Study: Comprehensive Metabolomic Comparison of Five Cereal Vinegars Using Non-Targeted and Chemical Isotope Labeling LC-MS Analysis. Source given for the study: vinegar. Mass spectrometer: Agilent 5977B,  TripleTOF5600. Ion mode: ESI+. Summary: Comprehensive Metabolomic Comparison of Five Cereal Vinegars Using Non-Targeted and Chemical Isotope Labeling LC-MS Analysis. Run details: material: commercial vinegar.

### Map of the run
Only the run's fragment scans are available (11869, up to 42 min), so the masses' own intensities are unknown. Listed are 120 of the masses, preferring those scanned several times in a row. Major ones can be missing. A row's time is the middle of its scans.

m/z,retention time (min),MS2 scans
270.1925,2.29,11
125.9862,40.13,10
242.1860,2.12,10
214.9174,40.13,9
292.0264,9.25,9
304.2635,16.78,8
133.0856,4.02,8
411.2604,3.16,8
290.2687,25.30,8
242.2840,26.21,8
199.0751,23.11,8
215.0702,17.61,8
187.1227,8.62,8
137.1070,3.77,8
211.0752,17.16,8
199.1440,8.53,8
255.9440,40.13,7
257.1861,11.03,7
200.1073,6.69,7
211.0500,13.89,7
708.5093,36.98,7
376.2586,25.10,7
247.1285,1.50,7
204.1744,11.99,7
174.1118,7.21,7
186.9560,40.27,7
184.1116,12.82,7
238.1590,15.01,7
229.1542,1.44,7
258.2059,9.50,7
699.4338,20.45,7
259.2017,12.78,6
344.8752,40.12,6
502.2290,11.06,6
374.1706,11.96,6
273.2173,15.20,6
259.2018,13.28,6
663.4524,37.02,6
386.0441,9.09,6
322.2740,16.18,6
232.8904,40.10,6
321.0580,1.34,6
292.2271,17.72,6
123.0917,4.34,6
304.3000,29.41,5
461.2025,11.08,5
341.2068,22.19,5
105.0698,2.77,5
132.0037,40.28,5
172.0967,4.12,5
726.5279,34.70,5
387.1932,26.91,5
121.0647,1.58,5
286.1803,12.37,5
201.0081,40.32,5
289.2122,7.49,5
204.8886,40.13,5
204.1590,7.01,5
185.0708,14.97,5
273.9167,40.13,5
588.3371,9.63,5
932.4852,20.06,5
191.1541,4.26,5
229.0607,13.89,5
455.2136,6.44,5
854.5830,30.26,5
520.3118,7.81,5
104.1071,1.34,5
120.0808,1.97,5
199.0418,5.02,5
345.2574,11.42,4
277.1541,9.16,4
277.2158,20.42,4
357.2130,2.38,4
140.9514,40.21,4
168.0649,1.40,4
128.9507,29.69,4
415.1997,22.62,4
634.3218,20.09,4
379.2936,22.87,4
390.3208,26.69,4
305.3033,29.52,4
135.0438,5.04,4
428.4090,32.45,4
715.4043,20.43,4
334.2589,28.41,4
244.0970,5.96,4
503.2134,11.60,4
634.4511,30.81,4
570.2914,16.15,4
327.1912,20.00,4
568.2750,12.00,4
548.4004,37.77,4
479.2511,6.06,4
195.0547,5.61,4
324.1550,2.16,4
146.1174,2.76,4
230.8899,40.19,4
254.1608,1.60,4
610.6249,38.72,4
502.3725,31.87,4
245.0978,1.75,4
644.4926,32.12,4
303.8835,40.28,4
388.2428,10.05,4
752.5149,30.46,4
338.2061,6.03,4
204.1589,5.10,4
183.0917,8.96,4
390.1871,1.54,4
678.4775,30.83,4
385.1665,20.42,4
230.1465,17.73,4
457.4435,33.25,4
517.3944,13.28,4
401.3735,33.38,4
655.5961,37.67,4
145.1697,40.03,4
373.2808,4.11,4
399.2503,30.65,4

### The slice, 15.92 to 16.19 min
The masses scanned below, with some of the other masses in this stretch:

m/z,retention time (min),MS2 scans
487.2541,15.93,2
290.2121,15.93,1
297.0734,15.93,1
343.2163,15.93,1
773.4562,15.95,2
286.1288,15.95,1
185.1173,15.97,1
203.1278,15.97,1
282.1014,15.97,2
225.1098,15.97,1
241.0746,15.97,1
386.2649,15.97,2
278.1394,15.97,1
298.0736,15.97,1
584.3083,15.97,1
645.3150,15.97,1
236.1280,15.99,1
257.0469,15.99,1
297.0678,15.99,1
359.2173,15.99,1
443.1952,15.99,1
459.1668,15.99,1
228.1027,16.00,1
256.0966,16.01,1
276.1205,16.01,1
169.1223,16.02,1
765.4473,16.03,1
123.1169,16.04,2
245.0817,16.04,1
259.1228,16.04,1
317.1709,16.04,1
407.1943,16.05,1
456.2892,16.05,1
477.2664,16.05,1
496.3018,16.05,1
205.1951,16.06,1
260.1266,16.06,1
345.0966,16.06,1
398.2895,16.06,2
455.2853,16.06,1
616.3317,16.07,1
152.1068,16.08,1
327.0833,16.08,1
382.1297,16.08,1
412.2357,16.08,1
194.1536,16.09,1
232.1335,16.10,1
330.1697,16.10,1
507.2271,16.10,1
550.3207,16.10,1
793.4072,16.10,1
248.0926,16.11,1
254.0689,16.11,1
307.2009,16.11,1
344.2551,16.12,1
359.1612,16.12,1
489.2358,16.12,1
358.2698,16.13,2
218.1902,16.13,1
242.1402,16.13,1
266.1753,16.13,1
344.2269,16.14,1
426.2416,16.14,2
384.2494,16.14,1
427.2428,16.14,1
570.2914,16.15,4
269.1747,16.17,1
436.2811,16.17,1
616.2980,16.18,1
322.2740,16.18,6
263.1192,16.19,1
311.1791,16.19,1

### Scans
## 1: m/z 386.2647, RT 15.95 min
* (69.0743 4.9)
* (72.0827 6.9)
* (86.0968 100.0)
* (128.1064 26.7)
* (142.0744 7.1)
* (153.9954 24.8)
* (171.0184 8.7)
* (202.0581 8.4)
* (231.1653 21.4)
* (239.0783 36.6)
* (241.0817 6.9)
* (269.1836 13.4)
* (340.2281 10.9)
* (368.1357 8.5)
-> The ion is C19H36N3O5+. Confidence 0.92.
Fragment ions:
  128.1064 C7H14NO+
  86.0968 C5H12N+

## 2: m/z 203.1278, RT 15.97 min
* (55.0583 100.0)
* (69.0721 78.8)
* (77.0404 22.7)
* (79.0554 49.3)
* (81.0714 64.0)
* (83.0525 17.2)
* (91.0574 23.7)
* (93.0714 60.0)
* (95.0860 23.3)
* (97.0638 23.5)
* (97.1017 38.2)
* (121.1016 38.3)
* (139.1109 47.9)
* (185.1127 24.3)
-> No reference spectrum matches. Formula: undetermined. Fragments with one fitting formula: 97.1017 C7H13+, 95.0860 C7H11+.

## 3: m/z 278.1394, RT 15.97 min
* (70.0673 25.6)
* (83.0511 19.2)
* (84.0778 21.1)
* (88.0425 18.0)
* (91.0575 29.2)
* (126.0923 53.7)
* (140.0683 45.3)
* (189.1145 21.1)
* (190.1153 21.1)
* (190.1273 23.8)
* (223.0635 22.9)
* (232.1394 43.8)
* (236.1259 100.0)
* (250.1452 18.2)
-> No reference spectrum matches. Formula: undetermined. Losses from the precursor: CO to 250.1452. Fragments with one fitting formula: 126.0923 C7H12NO+.

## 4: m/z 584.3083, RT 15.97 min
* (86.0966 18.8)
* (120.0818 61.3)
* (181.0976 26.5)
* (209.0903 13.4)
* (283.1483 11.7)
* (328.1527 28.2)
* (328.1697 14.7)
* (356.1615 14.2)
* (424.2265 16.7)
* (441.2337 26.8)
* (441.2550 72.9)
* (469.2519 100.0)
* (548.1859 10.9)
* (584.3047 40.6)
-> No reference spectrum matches. Formula: undetermined. Fragments with one fitting formula: 120.0818 C8H10N+, 86.0966 C5H12N+.

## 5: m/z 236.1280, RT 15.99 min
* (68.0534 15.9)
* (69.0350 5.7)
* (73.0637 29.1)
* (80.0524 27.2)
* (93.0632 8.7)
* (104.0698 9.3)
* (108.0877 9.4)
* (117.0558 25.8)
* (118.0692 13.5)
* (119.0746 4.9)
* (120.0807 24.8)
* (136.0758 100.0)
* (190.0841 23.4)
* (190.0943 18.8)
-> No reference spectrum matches. Candidate ion formulas, none certain: C13H18NO3+ 0.72. If right, neutral C13H17NO3, [M+H]+. If C13H18NO3+: fragment formulas: 136.0758 C8H10NO+, 120.0807 C8H10N+, 117.0558 C5H9O3+, 104.0698 C4H10NO2+, 73.0637 C4H9O+.

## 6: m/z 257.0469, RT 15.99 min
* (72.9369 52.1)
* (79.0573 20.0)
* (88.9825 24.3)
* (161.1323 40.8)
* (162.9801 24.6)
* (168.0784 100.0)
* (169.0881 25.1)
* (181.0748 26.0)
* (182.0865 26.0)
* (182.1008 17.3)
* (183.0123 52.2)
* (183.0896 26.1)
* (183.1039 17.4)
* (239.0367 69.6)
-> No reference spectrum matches. Candidate ion formulas, none certain: C11H13O5S+ 0.19. Losses from the precursor: H2O to 239.0367.

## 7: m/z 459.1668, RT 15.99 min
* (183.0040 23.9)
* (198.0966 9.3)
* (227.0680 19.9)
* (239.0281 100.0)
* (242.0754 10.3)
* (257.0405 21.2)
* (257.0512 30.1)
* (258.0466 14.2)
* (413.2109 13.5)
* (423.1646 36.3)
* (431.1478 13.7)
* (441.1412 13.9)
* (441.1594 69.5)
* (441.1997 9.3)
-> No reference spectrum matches. Candidate ion formulas, none certain: C23H25F2N4O2S+ 0.10; C20H26F3N4O3S+ 0.09. Losses from the precursor: H2O to 441.1594.

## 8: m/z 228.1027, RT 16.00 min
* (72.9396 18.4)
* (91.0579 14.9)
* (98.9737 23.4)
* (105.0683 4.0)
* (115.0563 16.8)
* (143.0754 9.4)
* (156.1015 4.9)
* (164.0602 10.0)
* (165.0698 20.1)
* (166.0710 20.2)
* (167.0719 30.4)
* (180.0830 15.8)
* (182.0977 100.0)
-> Tentative composition C14H14NO2+. The call may need more than this one scan. Confidence 0.73.
Fragment ions:
  182.0977 C13H12N+ (CH2O2 lost)
  165.0698 C13H9+ (CH5NO2 lost)

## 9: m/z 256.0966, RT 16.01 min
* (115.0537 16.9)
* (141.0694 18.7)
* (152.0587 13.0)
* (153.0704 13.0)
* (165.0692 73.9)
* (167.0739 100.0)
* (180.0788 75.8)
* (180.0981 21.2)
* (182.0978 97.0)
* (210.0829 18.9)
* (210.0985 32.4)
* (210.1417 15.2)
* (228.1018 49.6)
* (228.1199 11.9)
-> Tentatively O=Cc1ccc2n1C(Cc1ccccc1)C(=O)OC2 (C15H13NO3, [M+H]+). Confidence 0.56.
Fragment ions:
  228.1018 C14H14NO2+ (CO lost)
  182.0978 C13H12N+ (C2H2O3 lost)
  165.0692 C13H9+ (C2H5NO3 lost)
  153.0704 C12H9+ (C3H5NO3 lost)
  141.0694 C11H9+ (C4H5NO3 lost)
  115.0537 C9H7+ (C6H7NO3 lost)
Chance of each structure for C15H13NO3 [M+H]+:
  O=Cc1ccc2n1C(Cc1ccccc1)C(=O)OC2 (56%)
  O=C(O)Cc1cc2c([nH]1)C(=O)c1ccccc1CC2 (4%)
  something else (40%)

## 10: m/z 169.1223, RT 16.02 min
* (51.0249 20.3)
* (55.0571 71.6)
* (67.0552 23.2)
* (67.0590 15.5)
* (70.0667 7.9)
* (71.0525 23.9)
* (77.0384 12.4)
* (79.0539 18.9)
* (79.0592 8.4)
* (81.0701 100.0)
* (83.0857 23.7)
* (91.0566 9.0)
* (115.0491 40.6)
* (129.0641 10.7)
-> C10H17O2+; most likely C10H16O2 as [M+H]+. No structure assigned.

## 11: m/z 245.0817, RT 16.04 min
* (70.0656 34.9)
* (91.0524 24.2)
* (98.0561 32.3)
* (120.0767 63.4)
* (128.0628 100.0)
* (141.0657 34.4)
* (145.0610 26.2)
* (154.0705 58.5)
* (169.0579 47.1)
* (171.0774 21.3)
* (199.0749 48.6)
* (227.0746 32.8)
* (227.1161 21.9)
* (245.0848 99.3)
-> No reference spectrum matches. Formula: undetermined. Fragments with one fitting formula: 70.0656 C4H8N+.

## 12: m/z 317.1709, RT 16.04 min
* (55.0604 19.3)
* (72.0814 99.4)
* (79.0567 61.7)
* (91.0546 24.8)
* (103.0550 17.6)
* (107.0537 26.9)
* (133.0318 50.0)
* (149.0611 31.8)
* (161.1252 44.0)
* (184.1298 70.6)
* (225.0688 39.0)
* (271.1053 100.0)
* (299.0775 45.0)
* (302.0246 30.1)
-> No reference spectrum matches. Formula: undetermined. Fragments with one fitting formula: 103.0550 C8H7+, 91.0546 C7H7+, 72.0814 C4H10N+.

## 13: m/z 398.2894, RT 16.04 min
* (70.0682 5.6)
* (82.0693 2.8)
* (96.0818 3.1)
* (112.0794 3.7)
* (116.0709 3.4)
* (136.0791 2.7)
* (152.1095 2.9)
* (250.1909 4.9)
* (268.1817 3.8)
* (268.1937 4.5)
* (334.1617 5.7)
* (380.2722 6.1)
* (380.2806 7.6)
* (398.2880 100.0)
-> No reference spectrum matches. Formula: undetermined. Losses from the precursor: H2O to 380.2806. Fragments with one fitting formula: 116.0709 C5H10NO2+, 96.0818 C6H10N+.

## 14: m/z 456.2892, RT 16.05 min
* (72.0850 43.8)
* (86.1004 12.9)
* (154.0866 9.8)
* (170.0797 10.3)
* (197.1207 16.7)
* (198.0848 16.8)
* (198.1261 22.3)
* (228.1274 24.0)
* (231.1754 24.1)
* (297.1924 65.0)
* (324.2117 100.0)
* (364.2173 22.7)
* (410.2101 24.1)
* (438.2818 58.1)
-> C22H39N4O6+; most likely C22H38N4O6 as [M+H]+. No structure assigned. The selected precursor is its M+1 isotope peak. Confidence 0.77.

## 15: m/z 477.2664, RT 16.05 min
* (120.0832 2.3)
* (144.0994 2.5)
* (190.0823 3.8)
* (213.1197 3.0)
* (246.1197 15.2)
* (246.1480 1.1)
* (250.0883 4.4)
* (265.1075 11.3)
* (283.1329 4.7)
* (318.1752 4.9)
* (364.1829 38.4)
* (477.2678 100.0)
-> C22H38N4NaO6+; most likely C22H38N4O6 as [M+Na]+. No structure assigned. This ion alone may not settle the call. Confidence 0.81.
Fragment ions:
  477.2678 C22H38N4NaO6+ (precursor)
  364.1829 C16H27N3NaO5+ (C6H11NO lost)
  265.1075 C14H17O5+
  246.1197 C11H17N3NaO2+
  190.0823 C6H12N3O4+

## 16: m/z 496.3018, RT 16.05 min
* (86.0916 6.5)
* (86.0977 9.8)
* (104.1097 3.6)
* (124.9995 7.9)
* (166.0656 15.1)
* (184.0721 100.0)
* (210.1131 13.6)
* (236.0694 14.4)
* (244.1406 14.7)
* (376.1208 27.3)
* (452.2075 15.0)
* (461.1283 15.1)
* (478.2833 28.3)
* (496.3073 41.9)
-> C23H47NO8P+; most likely C23H46NO8P as [M+H]+. No structure assigned. Confidence 0.71. Likely class: Glycerophospholipids.
Fragment ions:
  496.3073 C23H47NO8P+ (precursor)
  210.1131 C11H16NO3+
  184.0721 C5H15NO4P+
  166.0656 C12H8N+
  124.9995 C2H6O4P+
  86.0977 C5H12N+

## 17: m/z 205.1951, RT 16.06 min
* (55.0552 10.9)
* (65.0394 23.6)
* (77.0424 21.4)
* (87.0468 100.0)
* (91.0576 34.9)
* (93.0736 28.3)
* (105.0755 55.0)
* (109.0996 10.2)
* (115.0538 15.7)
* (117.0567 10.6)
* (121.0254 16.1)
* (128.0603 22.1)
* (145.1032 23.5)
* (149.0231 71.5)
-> Tentative composition C15H25+. The call may need more than this one scan. Some main peaks are unassigned, so the spectrum may be mixed.

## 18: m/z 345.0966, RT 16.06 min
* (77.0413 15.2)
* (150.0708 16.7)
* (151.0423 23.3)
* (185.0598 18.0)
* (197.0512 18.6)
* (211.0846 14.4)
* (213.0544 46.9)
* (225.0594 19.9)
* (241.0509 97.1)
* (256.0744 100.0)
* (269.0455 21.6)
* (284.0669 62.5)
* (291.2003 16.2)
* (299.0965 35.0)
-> C18H17O7+; most likely C18H16O7 as [M+H]+. No structure assigned. Confidence 0.76.
Fragment ions:
  269.0455 C15H9O5+ (C3H8O2 lost)
  241.0509 C14H9O4+ (C4H8O3 lost)
  213.0544 C13H9O3+ (C5H8O4 lost)
  185.0598 C12H9O2+ (C6H8O5 lost)

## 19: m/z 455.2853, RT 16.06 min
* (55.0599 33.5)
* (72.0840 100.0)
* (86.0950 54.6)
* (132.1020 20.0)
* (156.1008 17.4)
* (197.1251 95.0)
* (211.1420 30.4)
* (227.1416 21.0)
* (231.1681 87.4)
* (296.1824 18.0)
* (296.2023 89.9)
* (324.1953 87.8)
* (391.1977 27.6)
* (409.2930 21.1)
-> C22H39N4O6+; most likely C22H38N4O6 as [M+H]+. No structure assigned. Confidence 0.83.
Fragment ions:
  324.1953 C21H26NO2+
  296.2023 C20H26NO+
  296.1824 C11H26N3O6+ (C11H13N lost)
  197.1251 C5H17N4O4+
  132.1020 C6H14NO2+

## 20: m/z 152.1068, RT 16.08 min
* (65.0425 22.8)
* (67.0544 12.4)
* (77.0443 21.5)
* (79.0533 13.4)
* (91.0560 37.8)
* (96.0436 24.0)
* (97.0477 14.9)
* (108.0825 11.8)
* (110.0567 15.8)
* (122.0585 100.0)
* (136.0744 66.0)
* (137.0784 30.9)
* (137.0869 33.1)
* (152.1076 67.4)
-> Tentative composition C9H14NO+. The call may need more than this one scan. Some main peaks are unassigned, so the spectrum may be mixed.

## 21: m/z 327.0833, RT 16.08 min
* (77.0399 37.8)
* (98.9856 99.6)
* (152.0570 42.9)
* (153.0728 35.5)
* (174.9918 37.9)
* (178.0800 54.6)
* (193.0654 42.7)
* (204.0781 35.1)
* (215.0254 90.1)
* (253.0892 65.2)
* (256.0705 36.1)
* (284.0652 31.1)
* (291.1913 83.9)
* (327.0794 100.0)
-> Tentative composition C18H15O6+. This ion alone may not settle the call. Some main peaks are unassigned, so the spectrum may be mixed.

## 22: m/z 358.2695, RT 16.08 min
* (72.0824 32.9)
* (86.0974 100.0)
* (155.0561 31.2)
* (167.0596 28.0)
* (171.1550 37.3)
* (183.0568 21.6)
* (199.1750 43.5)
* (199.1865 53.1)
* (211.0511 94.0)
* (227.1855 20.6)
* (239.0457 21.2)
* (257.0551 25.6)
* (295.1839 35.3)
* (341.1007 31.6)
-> Tentative composition C18H36N3O4+. Some main peaks are unassigned, so the spectrum may be mixed.

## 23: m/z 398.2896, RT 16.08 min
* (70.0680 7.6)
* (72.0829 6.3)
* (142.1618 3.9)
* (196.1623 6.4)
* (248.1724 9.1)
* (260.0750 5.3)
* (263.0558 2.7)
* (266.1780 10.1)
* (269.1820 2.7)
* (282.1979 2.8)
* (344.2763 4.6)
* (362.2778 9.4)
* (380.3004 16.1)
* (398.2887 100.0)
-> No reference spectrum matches. Formula: undetermined.

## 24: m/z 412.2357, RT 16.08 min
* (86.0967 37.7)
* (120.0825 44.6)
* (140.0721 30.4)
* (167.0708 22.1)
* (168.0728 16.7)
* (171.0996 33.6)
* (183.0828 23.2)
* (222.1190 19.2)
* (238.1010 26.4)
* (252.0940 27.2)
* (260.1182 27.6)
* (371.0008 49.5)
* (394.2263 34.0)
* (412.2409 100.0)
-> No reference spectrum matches. Formula: undetermined. Losses from the precursor: H2O to 394.2263. Fragments with one fitting formula: 86.0967 C5H12N+.

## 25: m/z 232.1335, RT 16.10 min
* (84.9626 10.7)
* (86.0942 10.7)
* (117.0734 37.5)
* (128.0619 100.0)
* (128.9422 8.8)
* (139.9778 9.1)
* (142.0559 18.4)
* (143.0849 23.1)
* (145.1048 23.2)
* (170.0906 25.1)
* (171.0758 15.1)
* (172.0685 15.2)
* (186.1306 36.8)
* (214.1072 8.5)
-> The ion is C14H18NO2+.

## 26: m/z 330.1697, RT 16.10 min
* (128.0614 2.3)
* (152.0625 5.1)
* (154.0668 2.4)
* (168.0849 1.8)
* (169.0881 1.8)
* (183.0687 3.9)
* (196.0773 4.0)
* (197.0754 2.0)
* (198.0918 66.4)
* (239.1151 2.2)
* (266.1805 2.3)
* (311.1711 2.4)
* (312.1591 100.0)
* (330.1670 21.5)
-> C19H24NO4+; most likely C19H23NO4 as [M+H]+. No structure assigned. Confidence 0.93.
Fragment ions:
  330.1670 C19H24NO4+ (precursor)
  312.1591 C19H22NO3+ (H2O lost)
  198.0918 C13H12NO+ (C6H12O3 lost)

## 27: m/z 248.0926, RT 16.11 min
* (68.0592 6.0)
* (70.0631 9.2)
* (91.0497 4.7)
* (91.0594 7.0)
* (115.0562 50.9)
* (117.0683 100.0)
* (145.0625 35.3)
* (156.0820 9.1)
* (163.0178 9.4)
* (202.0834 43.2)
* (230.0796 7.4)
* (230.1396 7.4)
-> Tentative composition C13H14NO4+. Some main peaks are unassigned, so the spectrum may be mixed.

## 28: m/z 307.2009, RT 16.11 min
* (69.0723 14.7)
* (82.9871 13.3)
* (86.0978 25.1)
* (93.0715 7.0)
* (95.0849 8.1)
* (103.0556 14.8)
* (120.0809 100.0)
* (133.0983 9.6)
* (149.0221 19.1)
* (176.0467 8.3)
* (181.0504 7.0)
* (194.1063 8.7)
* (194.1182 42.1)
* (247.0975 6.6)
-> C17H27N2O3+; most likely C17H26N2O3 as [M+H]+. No structure assigned. Confidence 0.93. Likely class: Carboxylic acids and derivatives.
Fragment ions:
  194.1182 C11H16NO2+ (C6H11NO lost)
  133.0983 C5H13N2O2+ (C12H14O lost)
  120.0809 C8H10N+ (C9H17NO3 lost)
  103.0556 C8H7+
  95.0849 C7H11+
  86.0978 C5H12N+
Chance of each structure for C17H26N2O3 [M+H]+:
  CCOC(=O)C(Cc1ccccc1)NC(=O)C(N)CC(C)C (7%)
  CCOC(=O)C(Cc1ccccc1)NC(=O)C(N)C(C)CC (in silico) (6%)
  something else (87%)

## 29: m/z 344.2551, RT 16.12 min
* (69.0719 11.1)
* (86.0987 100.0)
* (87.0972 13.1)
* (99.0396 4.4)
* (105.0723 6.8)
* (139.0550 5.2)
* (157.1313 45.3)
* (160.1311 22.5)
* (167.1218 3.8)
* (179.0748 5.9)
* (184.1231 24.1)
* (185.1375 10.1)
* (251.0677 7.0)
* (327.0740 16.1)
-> The ion is C20H35NNaO2+. This ion alone may not settle the call. Some main peaks are unassigned, so the spectrum may be mixed.

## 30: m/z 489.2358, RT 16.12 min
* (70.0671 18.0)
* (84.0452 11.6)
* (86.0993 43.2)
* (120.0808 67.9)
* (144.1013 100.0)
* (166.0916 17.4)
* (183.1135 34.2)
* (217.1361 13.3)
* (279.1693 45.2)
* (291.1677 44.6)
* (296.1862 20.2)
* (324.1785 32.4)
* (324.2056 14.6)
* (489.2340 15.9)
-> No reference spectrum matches. Formula: undetermined. Fragments with one fitting formula: 120.0808 C8H10N+, 84.0452 C4H6NO+.

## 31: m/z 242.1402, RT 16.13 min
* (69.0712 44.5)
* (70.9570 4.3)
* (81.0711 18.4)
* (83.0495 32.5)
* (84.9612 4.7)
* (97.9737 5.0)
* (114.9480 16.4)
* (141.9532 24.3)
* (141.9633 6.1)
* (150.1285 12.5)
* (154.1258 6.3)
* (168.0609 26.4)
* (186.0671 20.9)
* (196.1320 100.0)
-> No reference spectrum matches. Formula: undetermined. Fragments with one fitting formula: 150.1285 C10H16N+, 81.0711 C6H9+, 69.0712 C5H9+.

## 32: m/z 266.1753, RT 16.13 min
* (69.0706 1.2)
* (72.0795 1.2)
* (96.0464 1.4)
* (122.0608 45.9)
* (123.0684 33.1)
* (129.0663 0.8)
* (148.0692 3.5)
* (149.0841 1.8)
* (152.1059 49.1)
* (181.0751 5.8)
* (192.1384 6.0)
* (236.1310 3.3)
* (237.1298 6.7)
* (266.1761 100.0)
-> The ion is C15H24NO3+. Confidence 0.99.
Fragment ions:
  266.1761 C15H24NO3+ (precursor)
  192.1384 C12H18NO+ (C3H6O2 lost)
  152.1059 C9H14NO+ (C6H10O2 lost)
  122.0608 C7H8NO+ (C8H16O2 lost)

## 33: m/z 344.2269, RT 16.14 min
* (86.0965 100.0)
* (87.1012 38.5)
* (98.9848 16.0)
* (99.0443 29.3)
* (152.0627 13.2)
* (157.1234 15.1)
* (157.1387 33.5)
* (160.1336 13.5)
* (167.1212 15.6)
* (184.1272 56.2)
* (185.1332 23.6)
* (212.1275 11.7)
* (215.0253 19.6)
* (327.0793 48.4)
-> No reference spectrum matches. Formula: undetermined. Fragments with one fitting formula: 157.1234 C9H17O2+, 86.0965 C5H12N+.

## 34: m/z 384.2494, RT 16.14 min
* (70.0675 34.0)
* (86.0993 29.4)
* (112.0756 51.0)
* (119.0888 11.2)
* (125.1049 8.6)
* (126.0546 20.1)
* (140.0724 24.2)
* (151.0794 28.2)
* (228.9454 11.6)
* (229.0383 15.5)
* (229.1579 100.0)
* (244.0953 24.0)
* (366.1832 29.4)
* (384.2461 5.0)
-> C19H34N3O5+; most likely C19H33N3O5 as [M+H]+. No structure assigned.

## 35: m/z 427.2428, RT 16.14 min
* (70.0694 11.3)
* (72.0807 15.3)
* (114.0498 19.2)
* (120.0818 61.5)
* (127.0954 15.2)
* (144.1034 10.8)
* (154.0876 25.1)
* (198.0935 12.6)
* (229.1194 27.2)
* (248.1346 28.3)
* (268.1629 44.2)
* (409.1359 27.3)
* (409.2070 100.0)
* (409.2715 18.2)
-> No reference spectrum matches. Formula: undetermined. Fragments with one fitting formula: 154.0876 C8H12NO2+, 120.0818 C8H10N+, 72.0807 C4H10N+.

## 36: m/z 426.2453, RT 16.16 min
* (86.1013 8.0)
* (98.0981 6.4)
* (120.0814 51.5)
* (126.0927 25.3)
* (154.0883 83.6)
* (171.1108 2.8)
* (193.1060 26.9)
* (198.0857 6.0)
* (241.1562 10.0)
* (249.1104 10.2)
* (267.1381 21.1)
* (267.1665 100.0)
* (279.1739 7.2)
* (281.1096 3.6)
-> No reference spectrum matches. Formula: undetermined. Fragments with one fitting formula: 126.0927 C7H12NO+, 120.0814 C8H10N+.

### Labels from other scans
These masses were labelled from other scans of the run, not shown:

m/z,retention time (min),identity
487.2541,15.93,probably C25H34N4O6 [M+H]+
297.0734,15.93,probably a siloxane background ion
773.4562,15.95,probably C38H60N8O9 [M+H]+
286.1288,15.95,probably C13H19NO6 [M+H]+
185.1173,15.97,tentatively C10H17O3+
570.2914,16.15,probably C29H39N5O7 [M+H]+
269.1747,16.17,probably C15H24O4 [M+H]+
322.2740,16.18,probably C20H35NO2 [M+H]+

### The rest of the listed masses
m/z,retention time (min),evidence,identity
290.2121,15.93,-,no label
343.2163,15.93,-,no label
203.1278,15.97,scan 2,no label
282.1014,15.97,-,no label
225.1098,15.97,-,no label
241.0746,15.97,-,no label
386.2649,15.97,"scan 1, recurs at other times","C19H36N3O5+ (perhaps background, or a peak's tail)"
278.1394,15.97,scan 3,no label
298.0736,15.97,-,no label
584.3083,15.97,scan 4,no label
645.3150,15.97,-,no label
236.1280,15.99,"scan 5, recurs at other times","no label (perhaps background, or a peak's tail)"
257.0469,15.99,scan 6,no label
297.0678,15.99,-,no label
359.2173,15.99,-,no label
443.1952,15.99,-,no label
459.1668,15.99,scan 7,no label
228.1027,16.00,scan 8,tentatively C14H14NO2+
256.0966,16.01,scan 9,"tentatively O=Cc1ccc2n1C(Cc1ccccc1)C(=O)OC2, C15H13NO3 [M+H]+"
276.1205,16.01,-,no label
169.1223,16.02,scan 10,probably C10H16O2 [M+H]+
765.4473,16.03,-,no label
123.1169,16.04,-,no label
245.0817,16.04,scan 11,no label
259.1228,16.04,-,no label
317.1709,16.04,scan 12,no label
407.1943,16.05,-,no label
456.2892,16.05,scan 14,perhaps an isotope peak of C22H39N4O6+
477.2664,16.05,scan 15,probably C22H38N4O6 [M+Na]+
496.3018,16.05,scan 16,probably C23H46NO8P [M+H]+
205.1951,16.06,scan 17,tentatively C15H25+ (the spectrum may be mixed)
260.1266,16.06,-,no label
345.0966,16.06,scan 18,probably C18H16O7 [M+H]+
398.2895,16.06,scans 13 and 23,no label
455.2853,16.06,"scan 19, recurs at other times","probably C22H38N4O6 [M+H]+ (perhaps background, or a peak's tail)"
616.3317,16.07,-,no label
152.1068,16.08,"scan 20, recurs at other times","tentatively C9H14NO+ (the spectrum may be mixed) (perhaps background, or a peak's tail)"
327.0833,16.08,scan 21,tentatively C18H15O6+ (the spectrum may be mixed)
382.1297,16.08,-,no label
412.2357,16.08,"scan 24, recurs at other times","no label (perhaps background, or a peak's tail)"
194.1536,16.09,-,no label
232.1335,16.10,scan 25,probably C14H18NO2+
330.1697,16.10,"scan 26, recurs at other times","probably C19H23NO4 [M+H]+ (perhaps background, or a peak's tail)"
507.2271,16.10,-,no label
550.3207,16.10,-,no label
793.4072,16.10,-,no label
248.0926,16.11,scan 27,tentatively C13H14NO4+ (the spectrum may be mixed)
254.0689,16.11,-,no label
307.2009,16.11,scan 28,probably C17H26N2O3 [M+H]+
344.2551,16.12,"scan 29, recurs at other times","probably C20H35NNaO2+ (the spectrum may be mixed) (perhaps background, or a peak's tail)"
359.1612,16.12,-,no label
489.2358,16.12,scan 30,no label
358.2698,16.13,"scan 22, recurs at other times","tentatively C18H36N3O4+ (the spectrum may be mixed) (perhaps background, or a peak's tail)"
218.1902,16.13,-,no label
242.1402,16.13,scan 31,no label
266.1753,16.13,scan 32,C15H24NO3+
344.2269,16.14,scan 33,no label
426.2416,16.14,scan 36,no label
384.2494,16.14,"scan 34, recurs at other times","probably C19H33N3O5 [M+H]+ (perhaps background, or a peak's tail)"
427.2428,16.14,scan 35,no label
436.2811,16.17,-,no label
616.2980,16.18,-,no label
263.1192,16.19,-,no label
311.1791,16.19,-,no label